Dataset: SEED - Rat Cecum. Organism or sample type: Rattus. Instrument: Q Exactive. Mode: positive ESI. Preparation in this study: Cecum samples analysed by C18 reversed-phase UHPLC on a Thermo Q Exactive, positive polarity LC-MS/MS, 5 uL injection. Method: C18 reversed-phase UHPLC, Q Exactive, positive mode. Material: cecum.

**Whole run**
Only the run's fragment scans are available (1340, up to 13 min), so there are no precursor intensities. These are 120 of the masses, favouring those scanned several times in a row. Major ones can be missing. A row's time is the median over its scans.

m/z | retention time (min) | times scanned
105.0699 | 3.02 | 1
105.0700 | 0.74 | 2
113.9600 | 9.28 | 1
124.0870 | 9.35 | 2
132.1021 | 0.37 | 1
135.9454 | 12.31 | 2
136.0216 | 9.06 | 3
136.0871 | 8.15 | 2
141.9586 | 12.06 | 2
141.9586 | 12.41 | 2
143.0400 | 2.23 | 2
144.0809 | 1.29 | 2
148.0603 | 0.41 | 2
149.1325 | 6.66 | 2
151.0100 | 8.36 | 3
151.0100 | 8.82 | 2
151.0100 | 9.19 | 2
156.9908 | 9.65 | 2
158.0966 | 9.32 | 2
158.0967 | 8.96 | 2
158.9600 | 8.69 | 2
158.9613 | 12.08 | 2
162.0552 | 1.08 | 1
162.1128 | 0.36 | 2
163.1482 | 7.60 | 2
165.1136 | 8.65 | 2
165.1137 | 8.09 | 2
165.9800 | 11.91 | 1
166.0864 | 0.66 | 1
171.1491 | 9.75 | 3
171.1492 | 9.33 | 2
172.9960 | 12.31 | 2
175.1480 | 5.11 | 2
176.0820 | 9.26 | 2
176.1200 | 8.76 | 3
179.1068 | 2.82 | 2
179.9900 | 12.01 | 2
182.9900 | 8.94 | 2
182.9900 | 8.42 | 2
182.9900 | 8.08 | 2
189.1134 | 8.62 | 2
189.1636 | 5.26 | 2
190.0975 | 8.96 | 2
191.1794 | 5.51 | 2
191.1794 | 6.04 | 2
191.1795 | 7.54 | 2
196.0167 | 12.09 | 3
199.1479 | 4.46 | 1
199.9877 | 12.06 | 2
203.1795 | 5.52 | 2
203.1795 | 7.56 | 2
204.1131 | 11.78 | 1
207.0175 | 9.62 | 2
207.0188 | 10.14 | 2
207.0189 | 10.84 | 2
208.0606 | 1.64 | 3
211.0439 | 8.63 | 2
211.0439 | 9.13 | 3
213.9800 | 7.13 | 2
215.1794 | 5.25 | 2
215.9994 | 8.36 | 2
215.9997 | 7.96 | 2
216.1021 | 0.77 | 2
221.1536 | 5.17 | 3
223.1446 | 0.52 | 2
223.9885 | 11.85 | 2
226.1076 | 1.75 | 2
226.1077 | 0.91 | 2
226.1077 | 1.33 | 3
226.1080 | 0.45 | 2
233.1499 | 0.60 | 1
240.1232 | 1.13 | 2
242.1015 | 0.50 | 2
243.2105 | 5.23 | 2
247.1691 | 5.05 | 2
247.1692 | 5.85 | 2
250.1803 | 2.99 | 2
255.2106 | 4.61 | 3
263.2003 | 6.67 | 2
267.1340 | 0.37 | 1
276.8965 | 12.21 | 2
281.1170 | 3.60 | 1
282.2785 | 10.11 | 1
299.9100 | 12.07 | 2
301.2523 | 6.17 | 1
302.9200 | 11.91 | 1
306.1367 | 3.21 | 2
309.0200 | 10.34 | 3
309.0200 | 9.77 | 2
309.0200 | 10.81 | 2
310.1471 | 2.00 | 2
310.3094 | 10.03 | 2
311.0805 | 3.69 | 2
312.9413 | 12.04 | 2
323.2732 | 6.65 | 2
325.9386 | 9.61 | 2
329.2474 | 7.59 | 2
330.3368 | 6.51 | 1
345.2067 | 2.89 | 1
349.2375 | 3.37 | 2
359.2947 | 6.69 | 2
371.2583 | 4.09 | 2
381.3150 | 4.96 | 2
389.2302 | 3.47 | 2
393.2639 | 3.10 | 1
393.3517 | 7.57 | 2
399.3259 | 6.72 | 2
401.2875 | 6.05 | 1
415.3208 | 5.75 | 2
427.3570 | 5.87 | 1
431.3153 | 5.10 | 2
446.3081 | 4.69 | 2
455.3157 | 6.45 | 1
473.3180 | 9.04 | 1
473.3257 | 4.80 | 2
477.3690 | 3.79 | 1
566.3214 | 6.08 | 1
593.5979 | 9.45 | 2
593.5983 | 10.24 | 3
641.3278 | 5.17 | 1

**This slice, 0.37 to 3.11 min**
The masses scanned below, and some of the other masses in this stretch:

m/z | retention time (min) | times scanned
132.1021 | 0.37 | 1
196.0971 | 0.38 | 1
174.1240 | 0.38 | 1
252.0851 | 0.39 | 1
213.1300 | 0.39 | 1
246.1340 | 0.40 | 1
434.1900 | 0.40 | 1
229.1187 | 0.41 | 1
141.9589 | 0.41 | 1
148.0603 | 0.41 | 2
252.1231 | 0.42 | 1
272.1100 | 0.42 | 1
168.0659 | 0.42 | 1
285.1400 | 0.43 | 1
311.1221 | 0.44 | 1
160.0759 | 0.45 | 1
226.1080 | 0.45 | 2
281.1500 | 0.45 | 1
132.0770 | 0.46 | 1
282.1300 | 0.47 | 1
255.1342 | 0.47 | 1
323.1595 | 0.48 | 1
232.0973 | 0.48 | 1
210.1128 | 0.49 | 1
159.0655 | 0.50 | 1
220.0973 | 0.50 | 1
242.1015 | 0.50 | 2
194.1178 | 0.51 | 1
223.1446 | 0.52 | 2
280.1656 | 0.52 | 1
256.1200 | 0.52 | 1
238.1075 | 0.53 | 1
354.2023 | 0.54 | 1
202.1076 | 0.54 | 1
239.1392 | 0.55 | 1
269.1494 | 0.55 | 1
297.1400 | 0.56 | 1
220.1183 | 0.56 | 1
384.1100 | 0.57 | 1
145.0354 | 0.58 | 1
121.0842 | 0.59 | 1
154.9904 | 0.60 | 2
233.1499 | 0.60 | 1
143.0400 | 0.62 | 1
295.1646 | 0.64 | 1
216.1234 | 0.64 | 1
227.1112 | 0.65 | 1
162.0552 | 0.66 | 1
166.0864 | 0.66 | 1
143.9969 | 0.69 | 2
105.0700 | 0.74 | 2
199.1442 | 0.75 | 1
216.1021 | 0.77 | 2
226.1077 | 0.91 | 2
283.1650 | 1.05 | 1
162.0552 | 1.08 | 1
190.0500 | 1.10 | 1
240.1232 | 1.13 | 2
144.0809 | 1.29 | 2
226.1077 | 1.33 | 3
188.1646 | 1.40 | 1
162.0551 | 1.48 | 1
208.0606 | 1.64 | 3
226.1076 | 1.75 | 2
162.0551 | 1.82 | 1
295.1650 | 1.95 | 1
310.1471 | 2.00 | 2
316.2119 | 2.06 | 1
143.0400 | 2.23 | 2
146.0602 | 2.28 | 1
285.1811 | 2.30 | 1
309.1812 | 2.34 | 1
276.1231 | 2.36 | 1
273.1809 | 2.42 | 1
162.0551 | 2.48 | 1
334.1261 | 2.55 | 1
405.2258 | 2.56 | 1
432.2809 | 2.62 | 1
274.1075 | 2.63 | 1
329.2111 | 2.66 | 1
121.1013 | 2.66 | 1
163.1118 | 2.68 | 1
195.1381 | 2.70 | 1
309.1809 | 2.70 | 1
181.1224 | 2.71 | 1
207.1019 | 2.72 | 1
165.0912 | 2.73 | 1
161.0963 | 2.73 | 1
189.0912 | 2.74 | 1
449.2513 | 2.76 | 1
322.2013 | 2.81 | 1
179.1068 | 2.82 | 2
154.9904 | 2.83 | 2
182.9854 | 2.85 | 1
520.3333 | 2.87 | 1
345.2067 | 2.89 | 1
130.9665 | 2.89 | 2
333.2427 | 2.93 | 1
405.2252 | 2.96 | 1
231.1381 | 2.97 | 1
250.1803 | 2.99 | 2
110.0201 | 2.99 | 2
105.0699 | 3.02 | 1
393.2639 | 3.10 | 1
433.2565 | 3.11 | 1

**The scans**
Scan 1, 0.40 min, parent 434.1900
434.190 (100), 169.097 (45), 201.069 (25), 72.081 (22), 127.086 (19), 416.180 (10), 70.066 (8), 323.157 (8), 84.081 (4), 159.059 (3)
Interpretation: Best ion formula, uncertain: C17H32N5O4S2+.
Fragment ions: 70.066 C4H8N+; 72.081 C4H10N+; 84.081 C5H10N+; 127.086 C6H11N2O+; 159.059 C6H11N2OS+; 169.097 C8H13N2O2+; 323.157 C12H27N4O2S2+; 416.180 C17H30N5O3S2+ (loss of H2O); 434.190 C17H32N5O4S2+ precursor

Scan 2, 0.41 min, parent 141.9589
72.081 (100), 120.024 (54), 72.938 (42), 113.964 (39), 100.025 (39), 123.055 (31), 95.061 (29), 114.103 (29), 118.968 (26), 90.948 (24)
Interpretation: Reads as iron adduct ion (FeC3H4NO2+). A better scan would help confirm this.

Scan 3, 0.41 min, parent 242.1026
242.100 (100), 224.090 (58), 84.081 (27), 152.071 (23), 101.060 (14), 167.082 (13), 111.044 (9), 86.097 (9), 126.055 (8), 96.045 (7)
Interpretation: Losses from the precursor: C6H10O4 to 96.045. Fragments with one fitting formula: 167.082 C8H11N2O2+, 152.071 C8H10NO2+, 126.055 C6H8NO2+, 111.044 C6H7O2+, 101.060 C5H9O2+, 96.045 C5H6NO+, 86.097 C5H12N+, 84.081 C5H10N+. Commonly read as 86.097 (leucine or isoleucine immonium), 84.081 (lysine or pipecolate immonium), though other structures fit.

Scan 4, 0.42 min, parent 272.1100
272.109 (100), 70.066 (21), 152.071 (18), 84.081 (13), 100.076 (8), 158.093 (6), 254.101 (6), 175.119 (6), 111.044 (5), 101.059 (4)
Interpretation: Best ion formula, uncertain: C10H19NNaO6+. This ion alone may not settle the call.
Fragment ions: 70.066 C4H8N+; 84.081 C5H10N+; 100.076 C5H10NO+; 101.059 C5H9O2+; 111.044 C6H7O2+; 152.071 C8H10NO2+; 272.109 C10H19NNaO6+ precursor

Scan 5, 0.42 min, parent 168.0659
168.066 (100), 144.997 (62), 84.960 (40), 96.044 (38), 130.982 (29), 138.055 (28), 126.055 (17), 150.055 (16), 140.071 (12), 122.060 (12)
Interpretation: Ion formula C8H10NO3+; adduct and structure open.
Fragment ions: 96.044 C5H6NO+ (loss of C3H4O2); 122.060 C7H8NO+ (loss of CH2O2); 126.055 C6H8NO2+ (loss of C2H2O); 138.055 C7H8NO2+ (loss of CH2O); 140.071 C7H10NO2+ (loss of CO); 150.055 C8H8NO2+ (loss of H2O); 168.066 C8H10NO3+ precursor

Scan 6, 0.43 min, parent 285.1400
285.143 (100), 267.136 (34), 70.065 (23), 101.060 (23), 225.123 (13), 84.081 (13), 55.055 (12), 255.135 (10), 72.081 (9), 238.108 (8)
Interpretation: Fragments with one fitting formula: 84.081 C5H10N+, 72.081 C4H10N+, 70.065 C4H8N+, 55.055 C4H7+. Commonly read as 84.081 (lysine or pipecolate immonium), 70.065 (proline immonium), though other structures fit.

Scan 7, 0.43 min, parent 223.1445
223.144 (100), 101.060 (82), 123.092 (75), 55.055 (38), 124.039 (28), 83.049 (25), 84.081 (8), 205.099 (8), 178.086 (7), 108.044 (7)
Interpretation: Best ion formula, uncertain: C12H19N2O2+.
Fragment ions: 55.055 C4H7+; 83.049 C5H7O+; 84.081 C5H10N+; 101.060 C5H9O2+; 108.044 C6H6NO+; 123.092 C7H11N2+; 124.039 C6H6NO2+ (loss of C6H13N); 178.086 C10H12NO2+ (loss of C2H7N); 223.144 C12H19N2O2+ precursor

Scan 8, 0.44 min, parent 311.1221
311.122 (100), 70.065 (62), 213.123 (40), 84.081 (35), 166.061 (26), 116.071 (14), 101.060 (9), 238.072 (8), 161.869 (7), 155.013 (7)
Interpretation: Fragments with one fitting formula: 116.071 C5H10NO2+, 101.060 C5H9O2+, 84.081 C5H10N+, 70.065 C4H8N+. Commonly read as 84.081 (lysine or pipecolate immonium), 70.065 (proline immonium), though other structures fit.

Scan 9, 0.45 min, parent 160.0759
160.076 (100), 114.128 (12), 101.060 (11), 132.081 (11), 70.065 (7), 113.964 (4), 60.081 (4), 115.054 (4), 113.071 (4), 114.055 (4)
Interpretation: Ion C10H10NO+, likely [M+H]+ of C10H9NO; structure open.

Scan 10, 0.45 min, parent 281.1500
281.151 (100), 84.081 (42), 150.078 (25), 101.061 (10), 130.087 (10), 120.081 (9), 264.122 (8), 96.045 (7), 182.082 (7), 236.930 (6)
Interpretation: Best ion formula, uncertain: C14H21N2O4+. This ion alone may not settle the call.
Fragment ions: 84.081 C5H10N+; 96.045 C5H6NO+; 101.061 C5H9O2+; 120.081 C8H10N+; 130.087 C6H12NO2+; 150.078 C8H10N2O+•; 182.082 C9H12NO3+ (loss of C5H9NO); 281.151 C14H21N2O4+ precursor

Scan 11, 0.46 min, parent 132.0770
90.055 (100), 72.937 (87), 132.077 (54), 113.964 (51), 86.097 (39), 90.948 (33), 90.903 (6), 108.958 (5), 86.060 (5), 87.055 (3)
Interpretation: Likely Creatine, CN(CC(=O)O)C(=N)N (C4H9N3O2, [M+H]+). Much of the strong signal is not assigned to this ion.

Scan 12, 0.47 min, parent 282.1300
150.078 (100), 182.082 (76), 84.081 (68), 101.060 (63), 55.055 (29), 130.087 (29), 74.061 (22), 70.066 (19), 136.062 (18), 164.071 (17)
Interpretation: Fragments with one fitting formula: 150.078 C6H8N5+, 136.062 C5H6N5+, 130.087 C6H12NO2+, 101.060 C5H9O2+, 84.081 C5H10N+, 74.061 C3H8NO+, 70.066 C4H8N+, 55.055 C4H7+. Commonly read as 136.062 (protonated adenine), 84.081 (lysine or pipecolate immonium), 70.066 (proline immonium), though other structures fit.

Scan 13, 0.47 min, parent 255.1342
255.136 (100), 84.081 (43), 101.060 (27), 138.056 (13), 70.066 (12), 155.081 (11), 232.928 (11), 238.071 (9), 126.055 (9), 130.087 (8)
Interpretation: Formula candidates: C12H19N2O4+, score 0.81. The first would be C12H18N2O4 as [M+H]+. Under C12H19N2O4+: fragment formulas: 155.081 C7H11N2O2+, 138.056 C7H8NO2+, 130.087 C6H12NO2+, 126.055 C6H8NO2+, 101.060 C5H9O2+, 84.081 C5H10N+, 70.066 C4H8N+.

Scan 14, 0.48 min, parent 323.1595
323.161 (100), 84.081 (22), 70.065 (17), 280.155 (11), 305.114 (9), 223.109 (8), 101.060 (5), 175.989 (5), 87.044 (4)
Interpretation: Losses from the precursor: HNCO to 280.155. Fragments with one fitting formula: 101.060 C5H9O2+, 87.044 C4H7O2+, 84.081 C5H10N+, 70.065 C4H8N+. Commonly read as 84.081 (lysine or pipecolate immonium), 70.065 (proline immonium), though other structures fit. Formula candidates: C16H23N2O5+, score 0.22.

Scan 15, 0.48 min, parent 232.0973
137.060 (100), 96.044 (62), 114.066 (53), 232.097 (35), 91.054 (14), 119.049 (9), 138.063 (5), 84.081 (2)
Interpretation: Best ion formula, uncertain: C13H14NO3+.
Fragment ions: 91.054 C7H7+; 96.044 C5H6NO+; 119.049 C8H7O+; 137.060 C8H9O2+ (loss of C5H5NO); 232.097 C13H14NO3+ precursor
Ranked candidates for C13H14NO3 [M]+: Oc1ccc[n+](CCc2ccc(O)c(O)c2)c1 (in silico) (18%); none of these (82%)

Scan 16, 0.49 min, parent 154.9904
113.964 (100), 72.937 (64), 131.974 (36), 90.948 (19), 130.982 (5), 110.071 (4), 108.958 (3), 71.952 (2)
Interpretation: Likely inorganic or metal-containing ion.

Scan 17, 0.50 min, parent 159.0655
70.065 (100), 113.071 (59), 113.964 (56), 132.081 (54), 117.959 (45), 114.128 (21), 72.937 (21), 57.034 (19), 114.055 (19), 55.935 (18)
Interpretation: Fragments with one fitting formula: 114.055 C5H8NO2+, 113.071 C5H9N2O+, 57.034 C3H5O+.

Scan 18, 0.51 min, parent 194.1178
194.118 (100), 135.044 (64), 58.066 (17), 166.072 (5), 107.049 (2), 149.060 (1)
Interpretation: Tentatively (4-carboxyphenyl)methyl-trimethylazanium, C[N+](C)(C)Cc1ccc(C(=O)O)cc1 (C11H16NO2, [M]+).
Fragment ions: 58.066 C3H8N+; 135.044 C8H7O2+ (loss of C3H9N); 194.118 C11H16NO2+ precursor
Ranked candidates for C11H16NO2 [M]+: (4-carboxyphenyl)methyl-trimethylazanium, C[N+](C)(C)Cc1ccc(C(=O)O)cc1 (57%); (3-carboxyphenyl)methyl-trimethylazanium, C[N+](C)(C)Cc1cccc(C(=O)O)c1 (6%); none of these (37%)

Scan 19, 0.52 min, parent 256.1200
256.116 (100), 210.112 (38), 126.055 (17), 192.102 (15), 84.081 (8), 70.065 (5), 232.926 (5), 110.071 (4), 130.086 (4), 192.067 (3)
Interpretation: Fragments with one fitting formula: 130.086 C6H12NO2+, 110.071 C5H8N3+, 84.081 C5H10N+, 70.065 C4H8N+. Commonly read as 84.081 (lysine or pipecolate immonium), though other structures fit. Formula candidates: C10H15FN5O2+, score 0.10.

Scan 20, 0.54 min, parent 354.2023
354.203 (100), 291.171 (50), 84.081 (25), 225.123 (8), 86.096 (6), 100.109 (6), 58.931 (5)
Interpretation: Best ion formula, uncertain: C17H28N3O5+. Class: Carboxylic acids and derivatives.
Fragment ions: 84.081 C5H10N+; 86.096 C5H12N+; 225.123 C11H17N2O3+; 291.171 C16H23N2O3+ (loss of CH5NO2); 354.203 C17H28N3O5+ precursor

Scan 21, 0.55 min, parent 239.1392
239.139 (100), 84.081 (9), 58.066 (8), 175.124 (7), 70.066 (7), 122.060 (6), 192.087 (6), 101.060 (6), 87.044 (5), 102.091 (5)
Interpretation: Best ion formula, uncertain: C12H19N2O3+.
Fragment ions: 58.066 C3H8N+; 70.066 C4H8N+; 84.081 C5H10N+; 87.044 C4H7O2+; 101.060 C5H9O2+; 102.091 C5H12NO+; 122.060 C7H8NO+; 175.124 C11H15N2+ (loss of CH2O2 + H2O); 239.139 C12H19N2O3+ precursor

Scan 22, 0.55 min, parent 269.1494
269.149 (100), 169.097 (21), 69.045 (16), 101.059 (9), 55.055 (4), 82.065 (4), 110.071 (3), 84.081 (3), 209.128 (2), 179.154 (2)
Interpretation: Best ion formula, uncertain: C13H21N2O4+. This ion alone may not settle the call.
Fragment ions: 55.055 C4H7+; 69.045 C3H5N2+; 82.065 C5H8N+; 84.081 C5H10N+; 101.059 C5H9O2+; 169.097 C8H13N2O2+; 179.154 C11H19N2+ (loss of C2H2O4); 209.128 C11H17N2O2+ (loss of C2H4O2); 269.149 C13H21N2O4+ precursor

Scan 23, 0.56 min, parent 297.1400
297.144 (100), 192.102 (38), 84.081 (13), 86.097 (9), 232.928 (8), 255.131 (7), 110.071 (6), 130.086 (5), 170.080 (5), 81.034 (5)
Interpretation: Fragments with one fitting formula: 130.086 C6H12NO2+, 86.097 C5H12N+, 84.081 C5H10N+, 81.034 C5H5O+. Commonly read as 86.097 (leucine or isoleucine immonium), 84.081 (lysine or pipecolate immonium), though other structures fit.

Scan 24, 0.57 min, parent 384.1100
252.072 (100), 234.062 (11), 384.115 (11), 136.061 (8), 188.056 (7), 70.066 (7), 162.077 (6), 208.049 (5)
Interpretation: Fragments with one fitting formula: 162.077 C7H8N5+, 70.066 C4H8N+.

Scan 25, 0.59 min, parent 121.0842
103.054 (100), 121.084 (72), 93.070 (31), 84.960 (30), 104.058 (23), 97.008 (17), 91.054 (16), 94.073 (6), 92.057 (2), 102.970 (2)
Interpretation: Ion formula C8H10N+; adduct and structure open. The selected precursor is its M+1 isotope peak.

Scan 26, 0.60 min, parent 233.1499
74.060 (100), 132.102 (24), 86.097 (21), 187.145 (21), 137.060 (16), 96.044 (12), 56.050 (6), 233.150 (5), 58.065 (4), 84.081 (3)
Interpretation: Ion C10H21N2O4+, likely [M+H]+ of C10H20N2O4; structure open. Class: Carboxylic acids and derivatives.
Fragment ions: 56.050 C3H6N+; 58.065 C3H8N+; 74.060 C3H8NO+; 86.097 C5H12N+; 96.044 C5H6NO+; 132.102 C6H14NO2+; 137.060 C8H9O2+; 187.145 C9H19N2O2+ (loss of CH2O2); 233.150 C10H21N2O4+ precursor

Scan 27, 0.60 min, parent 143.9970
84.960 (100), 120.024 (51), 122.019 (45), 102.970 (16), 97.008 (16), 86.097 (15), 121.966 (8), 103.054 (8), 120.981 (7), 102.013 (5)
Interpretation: Likely inorganic or metal-containing ion. A better scan would help confirm this.

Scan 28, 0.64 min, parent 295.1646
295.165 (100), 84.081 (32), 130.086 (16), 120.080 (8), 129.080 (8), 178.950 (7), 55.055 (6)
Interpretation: Best ion formula, uncertain: C15H23N2O4+. A better scan would help confirm this.
Fragment ions: 55.055 C4H7+; 84.081 C5H10N+; 120.080 C8H10N+; 130.086 C6H12NO2+; 295.165 C15H23N2O4+ precursor

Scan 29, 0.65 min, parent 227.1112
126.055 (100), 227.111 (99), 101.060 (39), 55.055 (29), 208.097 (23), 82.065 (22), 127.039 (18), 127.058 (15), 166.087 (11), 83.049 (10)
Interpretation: Ion C11H16NO4+, likely [M+H]+ of C11H15NO4; structure open. The selected precursor is its M+1 isotope peak.

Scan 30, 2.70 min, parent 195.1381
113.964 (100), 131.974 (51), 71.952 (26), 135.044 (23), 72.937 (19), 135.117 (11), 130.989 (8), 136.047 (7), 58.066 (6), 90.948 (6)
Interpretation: Ion C12H19O2+, likely [M+H]+ of C12H18O2; structure open. Much of the strong signal is not assigned to this ion.

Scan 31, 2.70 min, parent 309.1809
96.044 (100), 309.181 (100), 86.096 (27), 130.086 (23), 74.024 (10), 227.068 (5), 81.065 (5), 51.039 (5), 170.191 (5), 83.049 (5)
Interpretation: Best ion formula, uncertain: C16H25N2O4+. A better scan would help confirm this.
Fragment ions: 74.024 C2H4NO2+; 83.049 C5H7O+; 86.096 C5H12N+; 96.044 C5H6NO+; 130.086 C6H12NO2+; 309.181 C16H25N2O4+ precursor

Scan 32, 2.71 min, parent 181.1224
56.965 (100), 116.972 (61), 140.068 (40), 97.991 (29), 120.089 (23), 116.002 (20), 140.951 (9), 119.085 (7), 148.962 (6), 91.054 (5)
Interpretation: Ion formula C11H17O2+; adduct and structure open. A better scan would help confirm this. Much of the strong signal is not assigned to this ion.

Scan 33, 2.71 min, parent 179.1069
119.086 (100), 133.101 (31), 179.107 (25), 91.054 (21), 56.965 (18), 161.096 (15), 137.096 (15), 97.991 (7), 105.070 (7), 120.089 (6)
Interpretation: Ion C11H15O2+, likely [M+H]+ of C11H14O2; structure open.
Fragment ions: 91.054 C7H7+ (loss of C4H8O2); 105.070 C8H9+ (loss of C3H6O2); 119.086 C9H11+ (loss of C2H4O2); 133.101 C10H13+ (loss of CH2O2); 137.096 C9H13O+ (loss of C2H2O); 161.096 C11H13O+ (loss of H2O); 179.107 C11H15O2+ precursor

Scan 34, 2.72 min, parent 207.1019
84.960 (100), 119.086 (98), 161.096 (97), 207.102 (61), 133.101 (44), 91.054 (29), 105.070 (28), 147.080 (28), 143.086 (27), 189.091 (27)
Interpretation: Ion formula C12H15O3+; adduct and structure open.
Fragment ions: 91.054 C7H7+; 105.070 C8H9+; 119.086 C9H11+ (loss of C3H4O3); 133.101 C10H13+ (loss of C2H2O3); 143.086 C11H11+ (loss of CH2O2 + H2O); 147.080 C10H11O+ (loss of C2H4O2); 161.096 C11H13O+ (loss of CH2O2); 189.091 C12H13O2+ (loss of H2O); 207.102 C12H15O3+ precursor
Ranked candidates for C12H14O3 [M+H]+: 4-methyl-2-oxatricyclo[6.3.1.04,12]dodec-7-ene-3,9-dione, CC12CCC=C3C(=O)CCC(OC1=O)C32 (8%); 3a,4,5,6,9,10-hexahydro-1H-benzo[d][1]benzofuran-2,8-dione, O=C1C=C2CCCC3OC(=O)CC23CC1 (8%); CC12CCC(=O)C1C1(C=CC(=O)O1)CC2 (6%); none of these (78%)

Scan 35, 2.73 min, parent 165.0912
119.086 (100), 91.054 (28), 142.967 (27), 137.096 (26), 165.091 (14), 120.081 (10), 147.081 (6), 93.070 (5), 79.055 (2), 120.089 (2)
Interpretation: Losses from the precursor: CO to 137.096, CH2O2 to 119.086. Formula candidates: C10H13O2+, score 0.93. Under C10H13O2+: fragment formulas: 147.081 C10H11O+, 137.096 C9H13O+, 119.086 C9H11+, 93.070 C7H9+, 91.054 C7H7+.

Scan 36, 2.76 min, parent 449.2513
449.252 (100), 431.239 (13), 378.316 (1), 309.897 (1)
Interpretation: Ion formula C23H38NaO7+; adduct and structure open. A better scan would help confirm this.

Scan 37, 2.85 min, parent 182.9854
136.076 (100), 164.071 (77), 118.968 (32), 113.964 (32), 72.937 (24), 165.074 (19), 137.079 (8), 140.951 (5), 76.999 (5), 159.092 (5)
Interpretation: Likely inorganic or metal-containing ion. A better scan would help confirm this.

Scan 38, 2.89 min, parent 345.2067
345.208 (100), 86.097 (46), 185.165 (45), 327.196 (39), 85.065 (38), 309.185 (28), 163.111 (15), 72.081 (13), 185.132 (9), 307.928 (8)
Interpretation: Losses from the precursor: H2O to 327.196, 2 H2O to 309.185. Fragments with one fitting formula: 86.097 C5H12N+, 85.065 C5H9O+, 72.081 C4H10N+. Commonly read as 86.097 (leucine or isoleucine immonium), though other structures fit.

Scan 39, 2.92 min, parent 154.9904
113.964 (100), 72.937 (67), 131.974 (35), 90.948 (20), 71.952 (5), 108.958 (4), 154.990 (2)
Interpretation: Likely inorganic or metal-containing ion.

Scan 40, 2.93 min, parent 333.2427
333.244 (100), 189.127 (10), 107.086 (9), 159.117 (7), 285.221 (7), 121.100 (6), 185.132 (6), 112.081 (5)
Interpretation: Ion C21H33O3+, likely [M+H]+ of C21H32O3; structure open.
Fragment ions: 107.086 C8H11+; 159.117 C12H15+; 189.127 C13H17O+; 285.221 C20H29O+ (loss of CH4O2); 333.244 C21H33O3+ precursor
Ranked candidates for C21H32O3 [M+H]+: 21-Hydroxypregnenolone, CC12CCC(O)CC1=CCC1C2CCC2(C)C(C(=O)CO)CCC12 (41%); Alfaxalone, CC(=O)C1CCC2C3CCC4CC(O)CCC4(C)C3C(=O)CC12C (15%); C=CC1(C)C=C2C(O)CC3C(C)(C(=O)OC)CCCC3(C)C2CC1 (5%); none of these (39%)

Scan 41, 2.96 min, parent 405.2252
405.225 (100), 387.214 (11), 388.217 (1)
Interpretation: Ion C21H34NaO6+, likely [M+Na]+ of C21H34O6; structure open.
Fragment ions: 387.214 C21H32NaO5+ (loss of H2O); 405.225 C21H34NaO6+ precursor
Ranked candidates for C21H34O6 [M+Na]+: Sarcostin, CC(O)C1(O)CCC2(O)C3(O)CC=C4CC(O)CCC4(C)C3CC(O)C12C (16%); CC(O)C1(O)CCC2(O)C3CC=C4CC(O)CCC4(C)C3C(O)C2(O)C1C (3%); none of these (81%)

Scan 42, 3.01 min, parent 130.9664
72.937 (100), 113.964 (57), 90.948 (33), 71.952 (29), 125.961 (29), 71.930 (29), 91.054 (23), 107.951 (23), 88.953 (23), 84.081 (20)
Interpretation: Likely inorganic or metal-containing ion.

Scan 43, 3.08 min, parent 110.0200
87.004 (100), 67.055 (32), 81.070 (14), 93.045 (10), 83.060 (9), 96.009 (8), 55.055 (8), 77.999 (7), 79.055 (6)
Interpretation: Likely inorganic or metal-containing ion. A better scan would help confirm this.

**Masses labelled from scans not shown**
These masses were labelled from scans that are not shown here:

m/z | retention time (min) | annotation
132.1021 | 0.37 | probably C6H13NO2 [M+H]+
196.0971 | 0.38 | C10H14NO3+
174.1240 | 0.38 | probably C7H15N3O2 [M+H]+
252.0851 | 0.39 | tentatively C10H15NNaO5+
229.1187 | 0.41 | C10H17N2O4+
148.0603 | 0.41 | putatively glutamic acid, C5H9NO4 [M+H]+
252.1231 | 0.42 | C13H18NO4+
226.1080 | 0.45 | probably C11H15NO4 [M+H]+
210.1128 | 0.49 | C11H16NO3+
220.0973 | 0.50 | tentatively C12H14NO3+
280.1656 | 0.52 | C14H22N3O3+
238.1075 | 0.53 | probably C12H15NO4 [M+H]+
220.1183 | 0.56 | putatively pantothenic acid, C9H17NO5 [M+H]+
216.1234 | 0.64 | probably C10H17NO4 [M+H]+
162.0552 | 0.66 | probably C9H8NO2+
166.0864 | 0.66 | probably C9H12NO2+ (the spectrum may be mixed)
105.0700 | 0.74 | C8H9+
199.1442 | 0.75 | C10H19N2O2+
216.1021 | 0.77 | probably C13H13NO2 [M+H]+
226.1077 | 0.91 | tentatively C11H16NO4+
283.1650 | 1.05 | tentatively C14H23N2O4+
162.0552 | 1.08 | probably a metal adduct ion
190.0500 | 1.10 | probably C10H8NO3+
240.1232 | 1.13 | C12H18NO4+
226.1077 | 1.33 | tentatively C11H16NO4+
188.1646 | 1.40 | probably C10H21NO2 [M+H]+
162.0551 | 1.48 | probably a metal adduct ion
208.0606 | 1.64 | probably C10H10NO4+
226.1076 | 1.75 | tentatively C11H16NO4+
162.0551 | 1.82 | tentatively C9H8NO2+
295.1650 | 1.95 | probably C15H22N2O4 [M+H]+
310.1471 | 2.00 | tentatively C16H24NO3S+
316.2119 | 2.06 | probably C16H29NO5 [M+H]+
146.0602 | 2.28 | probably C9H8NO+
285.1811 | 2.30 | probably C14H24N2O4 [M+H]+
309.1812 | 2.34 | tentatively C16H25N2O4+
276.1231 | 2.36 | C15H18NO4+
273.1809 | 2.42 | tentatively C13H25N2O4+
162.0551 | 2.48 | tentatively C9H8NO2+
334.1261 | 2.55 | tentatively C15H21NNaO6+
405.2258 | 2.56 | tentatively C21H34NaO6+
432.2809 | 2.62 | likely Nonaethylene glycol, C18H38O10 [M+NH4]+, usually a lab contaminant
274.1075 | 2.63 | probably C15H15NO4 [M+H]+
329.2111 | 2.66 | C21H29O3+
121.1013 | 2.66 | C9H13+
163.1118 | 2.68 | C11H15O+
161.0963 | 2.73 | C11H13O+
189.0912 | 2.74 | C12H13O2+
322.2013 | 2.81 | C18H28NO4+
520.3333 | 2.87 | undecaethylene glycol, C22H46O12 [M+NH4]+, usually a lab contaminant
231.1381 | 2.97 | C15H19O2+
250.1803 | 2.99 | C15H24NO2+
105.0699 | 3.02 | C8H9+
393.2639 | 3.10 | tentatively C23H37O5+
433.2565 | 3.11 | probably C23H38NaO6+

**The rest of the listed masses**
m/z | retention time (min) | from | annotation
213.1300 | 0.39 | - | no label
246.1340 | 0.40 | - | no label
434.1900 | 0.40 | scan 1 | tentatively C17H32N5O4S2+
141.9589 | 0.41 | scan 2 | probably an iron adduct ion
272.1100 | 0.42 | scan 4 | tentatively C10H19NNaO6+
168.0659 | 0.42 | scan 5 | C8H10NO3+
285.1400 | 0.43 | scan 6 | no label
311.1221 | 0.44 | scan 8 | no label
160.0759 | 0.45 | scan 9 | probably C10H9NO [M+H]+
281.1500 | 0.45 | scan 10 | tentatively C14H21N2O4+
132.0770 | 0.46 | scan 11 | likely Creatine, C4H9N3O2 [M+H]+ (the spectrum may be mixed)
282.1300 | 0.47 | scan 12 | no label
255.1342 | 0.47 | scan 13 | no label
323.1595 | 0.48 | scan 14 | no label
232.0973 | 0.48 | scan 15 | tentatively C13H14NO3+
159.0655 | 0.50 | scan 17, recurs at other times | no label (perhaps background, or a peak's tail)
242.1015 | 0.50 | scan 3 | no label
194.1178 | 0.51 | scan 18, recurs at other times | tentatively (4-carboxyphenyl)methyl-trimethylazanium, C11H16NO2 [M]+, usually a lab contaminant (perhaps background, or a peak's tail)
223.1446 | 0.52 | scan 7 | tentatively C12H19N2O2+
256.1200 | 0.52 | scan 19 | no label
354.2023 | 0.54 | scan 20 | tentatively C17H28N3O5+
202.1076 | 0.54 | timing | probably [M+H-H2O]+ of the molecule that gives 220.1183 (putatively pantothenic acid)
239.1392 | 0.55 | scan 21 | tentatively C12H19N2O3+
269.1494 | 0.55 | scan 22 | tentatively C13H21N2O4+
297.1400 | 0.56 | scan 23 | no label
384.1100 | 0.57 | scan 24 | no label
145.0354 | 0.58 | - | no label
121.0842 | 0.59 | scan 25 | perhaps an isotope peak of C8H10N+
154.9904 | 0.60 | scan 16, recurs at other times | probably an inorganic or metal-containing ion (perhaps background, or a peak's tail)
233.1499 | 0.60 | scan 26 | probably C10H20N2O4 [M+H]+
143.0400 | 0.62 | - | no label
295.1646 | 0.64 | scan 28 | tentatively C15H23N2O4+
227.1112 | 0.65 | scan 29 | perhaps an isotope peak of C11H16NO4+
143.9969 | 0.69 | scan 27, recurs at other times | probably an inorganic or metal-containing ion (perhaps background, or a peak's tail)
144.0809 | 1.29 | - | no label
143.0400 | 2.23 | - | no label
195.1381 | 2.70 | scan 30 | probably C12H18O2 [M+H]+ (the spectrum may be mixed)
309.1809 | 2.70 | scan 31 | tentatively C16H25N2O4+
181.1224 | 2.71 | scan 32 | probably C11H17O2+ (the spectrum may be mixed)
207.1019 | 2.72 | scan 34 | C12H15O3+
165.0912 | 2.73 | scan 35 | no label
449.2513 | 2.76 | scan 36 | probably C23H38NaO7+
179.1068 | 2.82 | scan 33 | probably C11H14O2 [M+H]+
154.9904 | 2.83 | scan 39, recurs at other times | probably an inorganic or metal-containing ion (perhaps background, or a peak's tail)
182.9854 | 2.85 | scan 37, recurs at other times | probably an inorganic or metal-containing ion (perhaps background, or a peak's tail)
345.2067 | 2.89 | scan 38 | no label
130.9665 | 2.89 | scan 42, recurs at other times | probably an inorganic or metal-containing ion (perhaps background, or a peak's tail)
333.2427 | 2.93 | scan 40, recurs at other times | probably C21H32O3 [M+H]+ (perhaps background, or a peak's tail)
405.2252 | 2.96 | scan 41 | probably C21H34O6 [M+Na]+
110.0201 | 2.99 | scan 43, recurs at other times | probably an inorganic or metal-containing ion (perhaps background, or a peak's tail)

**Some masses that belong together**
- At 0.56 min, 2 masses probably come from one molecule, putatively pantothenic acid (C9H17NO5): 220.1183 [M+H]+ and 202.1076 [M+H-H2O]+.